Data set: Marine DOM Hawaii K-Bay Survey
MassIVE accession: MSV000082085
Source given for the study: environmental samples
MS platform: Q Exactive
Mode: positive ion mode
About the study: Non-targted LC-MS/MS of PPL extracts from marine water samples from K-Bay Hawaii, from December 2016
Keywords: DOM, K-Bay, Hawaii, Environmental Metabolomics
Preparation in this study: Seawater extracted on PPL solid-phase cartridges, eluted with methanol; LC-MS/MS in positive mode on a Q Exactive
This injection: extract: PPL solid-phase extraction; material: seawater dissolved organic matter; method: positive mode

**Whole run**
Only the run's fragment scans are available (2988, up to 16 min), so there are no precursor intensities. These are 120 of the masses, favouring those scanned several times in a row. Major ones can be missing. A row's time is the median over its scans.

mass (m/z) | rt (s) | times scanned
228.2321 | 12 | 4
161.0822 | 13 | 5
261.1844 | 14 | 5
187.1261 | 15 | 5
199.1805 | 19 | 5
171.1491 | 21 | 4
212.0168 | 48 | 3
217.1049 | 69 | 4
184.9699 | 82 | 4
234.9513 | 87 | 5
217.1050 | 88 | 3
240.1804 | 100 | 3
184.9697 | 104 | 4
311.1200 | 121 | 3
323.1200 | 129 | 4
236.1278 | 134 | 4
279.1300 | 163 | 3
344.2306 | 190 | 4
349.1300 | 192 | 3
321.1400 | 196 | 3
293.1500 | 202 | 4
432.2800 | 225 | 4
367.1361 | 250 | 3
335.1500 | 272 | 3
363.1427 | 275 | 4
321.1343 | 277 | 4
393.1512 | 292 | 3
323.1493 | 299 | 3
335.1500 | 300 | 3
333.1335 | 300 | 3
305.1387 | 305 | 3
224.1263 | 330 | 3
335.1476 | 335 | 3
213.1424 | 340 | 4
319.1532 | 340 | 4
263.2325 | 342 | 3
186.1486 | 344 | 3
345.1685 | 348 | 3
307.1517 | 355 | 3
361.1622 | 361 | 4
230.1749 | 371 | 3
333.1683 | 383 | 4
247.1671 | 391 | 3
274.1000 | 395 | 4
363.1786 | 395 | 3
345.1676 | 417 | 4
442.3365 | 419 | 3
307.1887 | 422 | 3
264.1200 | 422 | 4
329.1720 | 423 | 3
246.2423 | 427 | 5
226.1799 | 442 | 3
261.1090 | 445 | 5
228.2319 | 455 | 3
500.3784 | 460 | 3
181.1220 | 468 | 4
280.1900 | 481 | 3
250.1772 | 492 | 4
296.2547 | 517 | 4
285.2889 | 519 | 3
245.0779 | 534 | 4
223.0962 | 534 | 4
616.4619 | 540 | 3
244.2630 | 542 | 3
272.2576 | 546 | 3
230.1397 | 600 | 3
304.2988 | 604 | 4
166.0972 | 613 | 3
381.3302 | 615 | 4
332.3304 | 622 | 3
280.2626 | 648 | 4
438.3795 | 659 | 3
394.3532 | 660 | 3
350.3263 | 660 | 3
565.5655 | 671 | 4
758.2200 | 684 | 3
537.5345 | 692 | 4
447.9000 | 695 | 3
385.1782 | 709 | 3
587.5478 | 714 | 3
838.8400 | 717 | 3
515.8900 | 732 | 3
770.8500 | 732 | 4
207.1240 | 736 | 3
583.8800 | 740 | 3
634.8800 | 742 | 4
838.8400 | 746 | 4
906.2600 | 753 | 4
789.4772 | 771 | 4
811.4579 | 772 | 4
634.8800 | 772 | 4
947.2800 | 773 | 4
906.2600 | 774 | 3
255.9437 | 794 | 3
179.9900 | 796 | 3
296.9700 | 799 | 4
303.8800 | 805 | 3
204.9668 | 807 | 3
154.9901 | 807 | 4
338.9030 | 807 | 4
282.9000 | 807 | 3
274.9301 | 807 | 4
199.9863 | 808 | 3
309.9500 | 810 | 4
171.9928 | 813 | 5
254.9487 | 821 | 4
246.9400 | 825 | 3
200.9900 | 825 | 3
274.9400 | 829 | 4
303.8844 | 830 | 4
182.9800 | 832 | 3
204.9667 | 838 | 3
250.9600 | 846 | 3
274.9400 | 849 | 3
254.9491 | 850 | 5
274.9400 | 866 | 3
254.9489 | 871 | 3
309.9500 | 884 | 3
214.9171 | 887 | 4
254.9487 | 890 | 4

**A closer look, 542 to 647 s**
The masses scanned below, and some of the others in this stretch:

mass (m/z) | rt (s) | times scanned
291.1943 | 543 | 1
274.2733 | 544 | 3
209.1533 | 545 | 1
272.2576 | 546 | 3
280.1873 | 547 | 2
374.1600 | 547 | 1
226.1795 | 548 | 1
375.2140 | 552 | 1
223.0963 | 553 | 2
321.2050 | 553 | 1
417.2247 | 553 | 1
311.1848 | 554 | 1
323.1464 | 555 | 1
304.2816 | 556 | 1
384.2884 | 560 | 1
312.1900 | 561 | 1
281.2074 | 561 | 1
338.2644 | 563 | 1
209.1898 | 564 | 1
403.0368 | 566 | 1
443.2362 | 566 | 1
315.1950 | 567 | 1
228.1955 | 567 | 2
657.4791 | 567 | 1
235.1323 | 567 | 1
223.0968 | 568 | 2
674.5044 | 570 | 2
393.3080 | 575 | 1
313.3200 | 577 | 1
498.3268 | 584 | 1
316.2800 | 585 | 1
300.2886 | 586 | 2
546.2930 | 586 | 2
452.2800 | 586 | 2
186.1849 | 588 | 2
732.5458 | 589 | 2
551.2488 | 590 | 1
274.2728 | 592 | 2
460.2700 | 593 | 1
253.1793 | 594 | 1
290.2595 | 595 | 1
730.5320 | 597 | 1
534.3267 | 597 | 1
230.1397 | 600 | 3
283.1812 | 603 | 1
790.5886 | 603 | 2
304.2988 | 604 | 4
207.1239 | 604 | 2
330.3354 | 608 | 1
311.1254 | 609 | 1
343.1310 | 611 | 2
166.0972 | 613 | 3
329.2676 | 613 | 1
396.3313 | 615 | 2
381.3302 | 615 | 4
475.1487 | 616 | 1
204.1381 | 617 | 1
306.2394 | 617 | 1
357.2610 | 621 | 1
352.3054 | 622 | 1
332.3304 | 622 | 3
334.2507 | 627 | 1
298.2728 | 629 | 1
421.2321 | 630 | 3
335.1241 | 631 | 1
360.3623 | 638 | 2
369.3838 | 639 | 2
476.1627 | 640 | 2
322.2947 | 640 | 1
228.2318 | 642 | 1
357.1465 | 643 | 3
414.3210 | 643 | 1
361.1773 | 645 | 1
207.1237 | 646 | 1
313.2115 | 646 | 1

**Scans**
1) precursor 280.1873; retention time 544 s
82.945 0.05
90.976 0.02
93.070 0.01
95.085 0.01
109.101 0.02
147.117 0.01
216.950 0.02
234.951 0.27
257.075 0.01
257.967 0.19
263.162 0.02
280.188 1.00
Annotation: Likely inorganic or metal-containing ion.

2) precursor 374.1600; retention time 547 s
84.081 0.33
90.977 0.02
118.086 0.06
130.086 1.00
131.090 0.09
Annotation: Tentative formulas, best first: C20H24NO6+ 0.75. Assuming C20H24NO6+: assigned ions: 130.086 C6H12NO2+, 118.086 C5H12NO2+, 84.081 C5H10N+.

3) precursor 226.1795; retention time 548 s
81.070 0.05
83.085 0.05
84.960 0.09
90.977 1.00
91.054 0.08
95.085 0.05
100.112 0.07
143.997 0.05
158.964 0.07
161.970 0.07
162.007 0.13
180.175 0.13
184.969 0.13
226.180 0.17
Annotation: Tentative composition C13H24NO2+. This scan alone may not settle the call. Much of the strong signal is not assigned to this ion.

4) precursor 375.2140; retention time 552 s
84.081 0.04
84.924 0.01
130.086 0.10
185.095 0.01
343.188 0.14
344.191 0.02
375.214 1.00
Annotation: Mass differences fit CH4O to 343.188. Small ions: 130.086 C6H12NO2+, 84.081 C5H10N+. Possible markers: 84.081 (lysine or pipecolate immonium).

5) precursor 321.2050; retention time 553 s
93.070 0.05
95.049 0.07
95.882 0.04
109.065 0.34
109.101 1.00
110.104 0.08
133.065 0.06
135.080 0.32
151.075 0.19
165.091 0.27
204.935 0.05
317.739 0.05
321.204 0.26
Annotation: C19H29O4+; most likely C19H28O4 as [M+H]+. No structure assigned.
Annotated peaks:
  321.204: C19H29O4+ (precursor)
  165.091: C10H13O2+
  151.075: C9H11O2+
  135.080: C9H11O+
  133.065: C9H9O+
  109.101: C8H13+
  109.065: C7H9O+
  95.049: C6H7O+
  93.070: C7H9+

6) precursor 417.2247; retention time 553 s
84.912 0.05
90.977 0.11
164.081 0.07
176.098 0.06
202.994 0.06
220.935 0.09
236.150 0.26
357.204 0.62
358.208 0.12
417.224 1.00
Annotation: Tentative composition C22H34NaO6+. This scan alone may not settle the call.
Annotated peaks:
  417.224: C22H34NaO6+ (precursor)
  357.204: C20H30NaO4+ (loss of C2H4O2)

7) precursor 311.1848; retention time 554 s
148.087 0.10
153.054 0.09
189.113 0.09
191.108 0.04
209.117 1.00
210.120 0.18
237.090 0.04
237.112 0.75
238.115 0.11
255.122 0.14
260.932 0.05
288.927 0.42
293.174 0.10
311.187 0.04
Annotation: C17H27O5+; most likely C17H26O5 as [M+H]+. No structure assigned. This scan alone may not settle the call.
Annotated peaks:
  311.187: C17H27O5+ (precursor)
  293.174: C17H25O4+ (loss of H2O)
  255.122: C13H19O5+ (loss of C4H8)
  237.112: C13H17O4+ (loss of C4H10O)
  209.117: C12H17O3+
  191.108: C12H15O2+
  153.054: C8H9O3+

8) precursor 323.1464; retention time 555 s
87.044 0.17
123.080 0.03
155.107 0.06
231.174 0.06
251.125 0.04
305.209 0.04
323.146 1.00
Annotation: C15H24NaO6+; most likely C15H24O6 as [M+Na]+. No structure assigned.
Annotated peaks:
  323.146: C15H24NaO6+ (precursor)
  251.125: C12H20NaO4+ (loss of C3H4O2)
  155.107: C9H15O2+
  123.080: C8H11O+
  87.044: C4H7O2+

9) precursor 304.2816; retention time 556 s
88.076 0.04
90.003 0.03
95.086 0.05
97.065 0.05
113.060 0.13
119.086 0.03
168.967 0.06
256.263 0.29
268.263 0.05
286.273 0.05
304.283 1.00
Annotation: Small ions: 95.086 C7H11+, 88.076 C4H10NO+.

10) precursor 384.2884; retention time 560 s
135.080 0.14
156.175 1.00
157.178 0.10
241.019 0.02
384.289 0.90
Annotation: Tentative composition C25H38NO2+.
Annotated peaks:
  384.289: C25H38NO2+ (precursor)
  156.175: C10H22N+
  135.080: C9H11O+

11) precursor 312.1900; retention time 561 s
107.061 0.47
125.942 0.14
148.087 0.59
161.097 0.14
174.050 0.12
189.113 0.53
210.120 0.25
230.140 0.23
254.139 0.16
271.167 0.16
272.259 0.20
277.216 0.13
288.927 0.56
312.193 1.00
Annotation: Small ions: 148.087 C8H10N3+, 107.061 C6H7N2+.

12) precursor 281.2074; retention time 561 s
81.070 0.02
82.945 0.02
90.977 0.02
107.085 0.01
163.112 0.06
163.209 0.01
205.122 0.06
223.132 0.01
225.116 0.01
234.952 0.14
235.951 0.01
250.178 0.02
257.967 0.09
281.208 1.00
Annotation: Small ions: 81.070 C6H9+.

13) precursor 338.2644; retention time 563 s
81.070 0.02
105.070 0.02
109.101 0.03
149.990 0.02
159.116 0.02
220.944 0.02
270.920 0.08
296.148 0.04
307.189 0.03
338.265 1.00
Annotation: Small ions: 109.101 C8H13+, 105.070 C8H9+, 81.070 C6H9+.

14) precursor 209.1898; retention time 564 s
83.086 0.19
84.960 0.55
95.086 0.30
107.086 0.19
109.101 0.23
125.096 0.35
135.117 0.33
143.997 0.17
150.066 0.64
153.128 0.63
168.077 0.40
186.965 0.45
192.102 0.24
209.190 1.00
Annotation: Composition C14H25O+; not identified further.

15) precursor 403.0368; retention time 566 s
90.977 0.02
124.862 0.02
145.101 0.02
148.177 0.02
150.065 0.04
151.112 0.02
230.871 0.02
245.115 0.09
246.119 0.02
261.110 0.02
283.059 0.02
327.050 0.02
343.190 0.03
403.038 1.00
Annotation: Small ions: 151.112 C10H15O+, 145.101 C11H13+.

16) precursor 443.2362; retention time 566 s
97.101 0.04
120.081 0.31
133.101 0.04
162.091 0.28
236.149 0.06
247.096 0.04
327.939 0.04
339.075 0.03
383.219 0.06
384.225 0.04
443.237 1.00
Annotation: Small ions: 133.101 C10H13+, 120.081 C8H10N+, 97.101 C7H13+. Possible markers: 120.081 (phenylalanine immonium).

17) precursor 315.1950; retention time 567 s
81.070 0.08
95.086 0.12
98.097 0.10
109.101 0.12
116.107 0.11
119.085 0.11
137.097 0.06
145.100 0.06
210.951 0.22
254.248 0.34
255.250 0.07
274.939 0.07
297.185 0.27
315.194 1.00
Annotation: Composition C20H27O3+; not identified further.

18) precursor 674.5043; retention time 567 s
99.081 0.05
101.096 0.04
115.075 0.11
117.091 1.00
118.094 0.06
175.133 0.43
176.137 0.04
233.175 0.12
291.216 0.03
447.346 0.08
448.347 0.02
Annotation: Likely PPG (11), CC(O)COC(C)COC(C)COC(C)COC(C)COC(C)COC(C)COC(C)COC(C)COC(C)COC(C)CO (C33H68O12, [M+NH4]+).
Annotated peaks:
  233.175: C12H25O4+
  175.133: C9H19O3+
  117.091: C6H13O2+
  115.075: C6H11O2+
  101.096: C6H13O+
  99.081: C6H11O+
Chance of each structure for C33H68O12 [M+NH4]+:
  PPG (11), CC(O)COC(C)COC(C)COC(C)COC(C)COC(C)COC(C)COC(C)COC(C)COC(C)COC(C)CO: 0.71
  something else: 0.29

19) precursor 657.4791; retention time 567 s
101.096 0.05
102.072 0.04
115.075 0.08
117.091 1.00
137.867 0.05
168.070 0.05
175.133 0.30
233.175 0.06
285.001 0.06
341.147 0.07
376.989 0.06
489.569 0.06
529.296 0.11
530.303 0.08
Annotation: Appears at about the same time as scan 18, and together they fit one molecule, C33H68O12, as [M+NH4]+ there and [M+H]+ here. Likely PPG (11), CC(O)COC(C)COC(C)COC(C)COC(C)COC(C)COC(C)COC(C)COC(C)COC(C)COC(C)CO (C33H68O12, [M+H]+). Likely class: Organooxygen compounds.
Annotated peaks:
  233.175: C12H25O4+
  175.133: C9H19O3+
  117.091: C6H13O2+
  115.075: C6H11O2+
  101.096: C6H13O+
Chance of each structure for C33H68O12 [M+H]+:
  PPG (11), CC(O)COC(C)COC(C)COC(C)COC(C)COC(C)COC(C)COC(C)COC(C)COC(C)COC(C)CO: 0.85
  something else: 0.15

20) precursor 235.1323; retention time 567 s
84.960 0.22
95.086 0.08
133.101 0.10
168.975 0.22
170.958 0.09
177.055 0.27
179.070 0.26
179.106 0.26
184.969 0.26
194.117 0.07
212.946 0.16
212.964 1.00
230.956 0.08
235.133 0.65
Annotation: Tentative composition C14H19O3+. This scan alone may not settle the call.

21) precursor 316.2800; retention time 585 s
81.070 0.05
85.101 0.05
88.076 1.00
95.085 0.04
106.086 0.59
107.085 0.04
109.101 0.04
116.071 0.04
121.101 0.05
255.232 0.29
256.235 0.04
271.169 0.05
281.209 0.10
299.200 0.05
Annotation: Small ions: 106.086 C4H12NO2+, 88.076 C4H10NO+.

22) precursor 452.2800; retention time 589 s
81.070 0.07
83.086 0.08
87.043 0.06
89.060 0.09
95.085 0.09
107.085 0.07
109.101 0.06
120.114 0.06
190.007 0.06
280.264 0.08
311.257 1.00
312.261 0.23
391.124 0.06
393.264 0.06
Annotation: Small ions: 120.114 C4H14N3O+, 109.101 C8H13+, 107.085 C8H11+, 95.085 C7H11+, 89.060 C4H9O2+, 87.043 C4H7O2+, 83.086 C6H11+, 81.070 C6H9+.

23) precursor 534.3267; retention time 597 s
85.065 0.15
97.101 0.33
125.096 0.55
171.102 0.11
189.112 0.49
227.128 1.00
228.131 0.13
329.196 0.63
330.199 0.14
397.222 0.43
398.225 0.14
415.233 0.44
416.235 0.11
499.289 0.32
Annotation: Tentative composition C26H48NO10+.
Annotated peaks:
  499.289: C26H43O9+ (loss of H2O + NH3)
  415.233: C21H35O8+
  329.196: C17H29O6+
  227.128: C12H19O4+
  189.112: C9H17O4+
  171.102: C9H15O3+
  125.096: C8H13O+
  97.101: C7H13+
  85.065: C5H9O+

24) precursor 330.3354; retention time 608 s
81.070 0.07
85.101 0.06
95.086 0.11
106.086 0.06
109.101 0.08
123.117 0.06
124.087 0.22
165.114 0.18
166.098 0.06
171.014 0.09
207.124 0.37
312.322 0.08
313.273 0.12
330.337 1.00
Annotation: Tentative composition C20H44NO2+. The call may need more than this one scan.

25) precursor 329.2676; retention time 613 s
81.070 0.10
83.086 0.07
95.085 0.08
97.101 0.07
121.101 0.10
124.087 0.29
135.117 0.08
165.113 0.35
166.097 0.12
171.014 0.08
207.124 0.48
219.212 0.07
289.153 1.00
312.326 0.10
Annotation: Tentative composition C19H37O4+. Much of the strong signal is not assigned to this ion.

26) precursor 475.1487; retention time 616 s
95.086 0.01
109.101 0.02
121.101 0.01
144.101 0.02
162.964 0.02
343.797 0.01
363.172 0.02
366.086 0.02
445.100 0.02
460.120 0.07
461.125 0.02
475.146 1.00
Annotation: Small ions: 121.101 C9H13+, 109.101 C8H13+, 95.086 C7H11+.

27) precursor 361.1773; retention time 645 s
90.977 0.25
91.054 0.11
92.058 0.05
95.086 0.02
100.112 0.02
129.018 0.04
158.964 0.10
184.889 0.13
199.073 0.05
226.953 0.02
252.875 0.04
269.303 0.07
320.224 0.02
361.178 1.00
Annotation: Small ions: 100.112 C6H14N+, 95.086 C7H11+, 91.054 C7H7+. Possible markers: 91.054 (benzyl or tropylium).

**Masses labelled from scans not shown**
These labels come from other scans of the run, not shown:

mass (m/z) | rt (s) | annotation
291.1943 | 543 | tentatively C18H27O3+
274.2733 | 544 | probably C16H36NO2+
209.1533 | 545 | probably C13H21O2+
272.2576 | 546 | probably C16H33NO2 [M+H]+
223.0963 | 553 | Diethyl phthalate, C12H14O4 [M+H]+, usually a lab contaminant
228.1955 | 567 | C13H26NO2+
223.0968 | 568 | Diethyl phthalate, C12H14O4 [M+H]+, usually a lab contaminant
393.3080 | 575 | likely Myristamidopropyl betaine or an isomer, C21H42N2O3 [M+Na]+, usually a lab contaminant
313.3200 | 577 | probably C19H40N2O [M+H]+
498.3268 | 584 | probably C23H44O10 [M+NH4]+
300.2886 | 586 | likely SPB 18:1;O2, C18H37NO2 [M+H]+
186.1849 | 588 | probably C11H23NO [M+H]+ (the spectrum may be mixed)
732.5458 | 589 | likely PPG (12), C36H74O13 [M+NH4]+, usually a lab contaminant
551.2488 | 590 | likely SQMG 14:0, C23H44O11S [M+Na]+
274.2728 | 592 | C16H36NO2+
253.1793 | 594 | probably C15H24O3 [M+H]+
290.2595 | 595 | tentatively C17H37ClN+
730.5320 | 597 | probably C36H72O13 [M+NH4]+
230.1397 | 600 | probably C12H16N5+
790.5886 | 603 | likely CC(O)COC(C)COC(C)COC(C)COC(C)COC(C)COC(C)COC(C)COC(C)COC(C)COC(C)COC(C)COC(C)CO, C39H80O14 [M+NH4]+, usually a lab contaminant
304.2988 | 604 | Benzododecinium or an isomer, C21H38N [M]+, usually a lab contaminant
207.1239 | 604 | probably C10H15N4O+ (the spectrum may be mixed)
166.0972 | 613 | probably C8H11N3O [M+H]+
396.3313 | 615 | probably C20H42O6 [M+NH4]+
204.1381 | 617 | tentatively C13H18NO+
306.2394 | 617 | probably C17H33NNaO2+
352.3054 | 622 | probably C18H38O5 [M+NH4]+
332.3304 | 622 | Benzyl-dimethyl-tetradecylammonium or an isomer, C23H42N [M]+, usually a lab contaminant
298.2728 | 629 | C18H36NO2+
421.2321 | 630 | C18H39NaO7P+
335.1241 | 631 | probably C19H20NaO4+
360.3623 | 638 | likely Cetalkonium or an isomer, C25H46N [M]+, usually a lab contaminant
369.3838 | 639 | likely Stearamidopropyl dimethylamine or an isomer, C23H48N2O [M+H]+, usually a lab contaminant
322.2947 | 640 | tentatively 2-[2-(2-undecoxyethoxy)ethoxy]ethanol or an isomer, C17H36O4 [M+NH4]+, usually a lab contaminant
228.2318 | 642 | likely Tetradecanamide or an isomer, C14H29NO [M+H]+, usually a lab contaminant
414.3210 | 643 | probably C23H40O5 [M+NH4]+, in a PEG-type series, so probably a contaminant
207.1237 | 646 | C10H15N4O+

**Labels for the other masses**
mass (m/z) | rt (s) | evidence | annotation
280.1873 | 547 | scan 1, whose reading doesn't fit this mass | unknown
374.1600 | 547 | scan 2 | unknown
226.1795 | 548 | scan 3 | tentatively C13H24NO2+ (the spectrum may be mixed)
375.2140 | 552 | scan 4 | unknown
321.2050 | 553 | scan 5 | probably C19H28O4 [M+H]+
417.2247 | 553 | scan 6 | tentatively C22H34NaO6+
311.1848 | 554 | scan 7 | probably C17H26O5 [M+H]+
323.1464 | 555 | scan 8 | probably C15H24O6 [M+Na]+
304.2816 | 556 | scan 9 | unknown
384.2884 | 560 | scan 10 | tentatively C25H38NO2+
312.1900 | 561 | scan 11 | unknown
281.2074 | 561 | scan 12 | unknown
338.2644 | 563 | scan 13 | unknown
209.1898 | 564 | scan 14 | probably C14H25O+
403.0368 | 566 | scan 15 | unknown
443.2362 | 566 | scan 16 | unknown
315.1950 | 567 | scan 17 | probably C20H27O3+
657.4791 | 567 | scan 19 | likely PPG (11), C33H68O12 [M+H]+, usually a lab contaminant
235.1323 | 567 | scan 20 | tentatively C14H19O3+
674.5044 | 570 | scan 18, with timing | probably [M+NH4]+ of the molecule that gives 657.4791 (likely PPG (11)), usually a lab contaminant
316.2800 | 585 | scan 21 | unknown
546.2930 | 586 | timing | probably [M+NH4]+ of the molecule that gives 551.2488 (likely SQMG 14:0)
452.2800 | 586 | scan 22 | unknown
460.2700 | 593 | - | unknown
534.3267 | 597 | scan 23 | tentatively C26H48NO10+
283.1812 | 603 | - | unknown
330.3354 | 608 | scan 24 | tentatively C20H44NO2+
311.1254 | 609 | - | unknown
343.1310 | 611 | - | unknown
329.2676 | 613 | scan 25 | tentatively C19H37O4+ (the spectrum may be mixed)
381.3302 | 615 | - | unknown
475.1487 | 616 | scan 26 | unknown
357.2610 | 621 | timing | probably [M+Na]+ of the molecule that gives 352.3054 (C18H38O5)
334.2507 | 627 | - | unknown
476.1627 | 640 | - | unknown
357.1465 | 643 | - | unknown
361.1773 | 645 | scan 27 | unknown
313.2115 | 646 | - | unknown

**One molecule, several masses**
- At 567 s, 2 masses probably come from one molecule, likely PPG (11) (C33H68O12), usually a lab contaminant: 657.4791 [M+H]+ and 674.5044 [M+NH4]+.
- At 590 s, 2 masses probably come from one molecule, likely SQMG 14:0 (C23H44O11S): 551.2488 [M+Na]+ and 546.2930 [M+NH4]+.
- At 622 s, 2 masses probably come from one molecule, C18H38O5: 352.3054 [M+NH4]+ and 357.2610 [M+Na]+.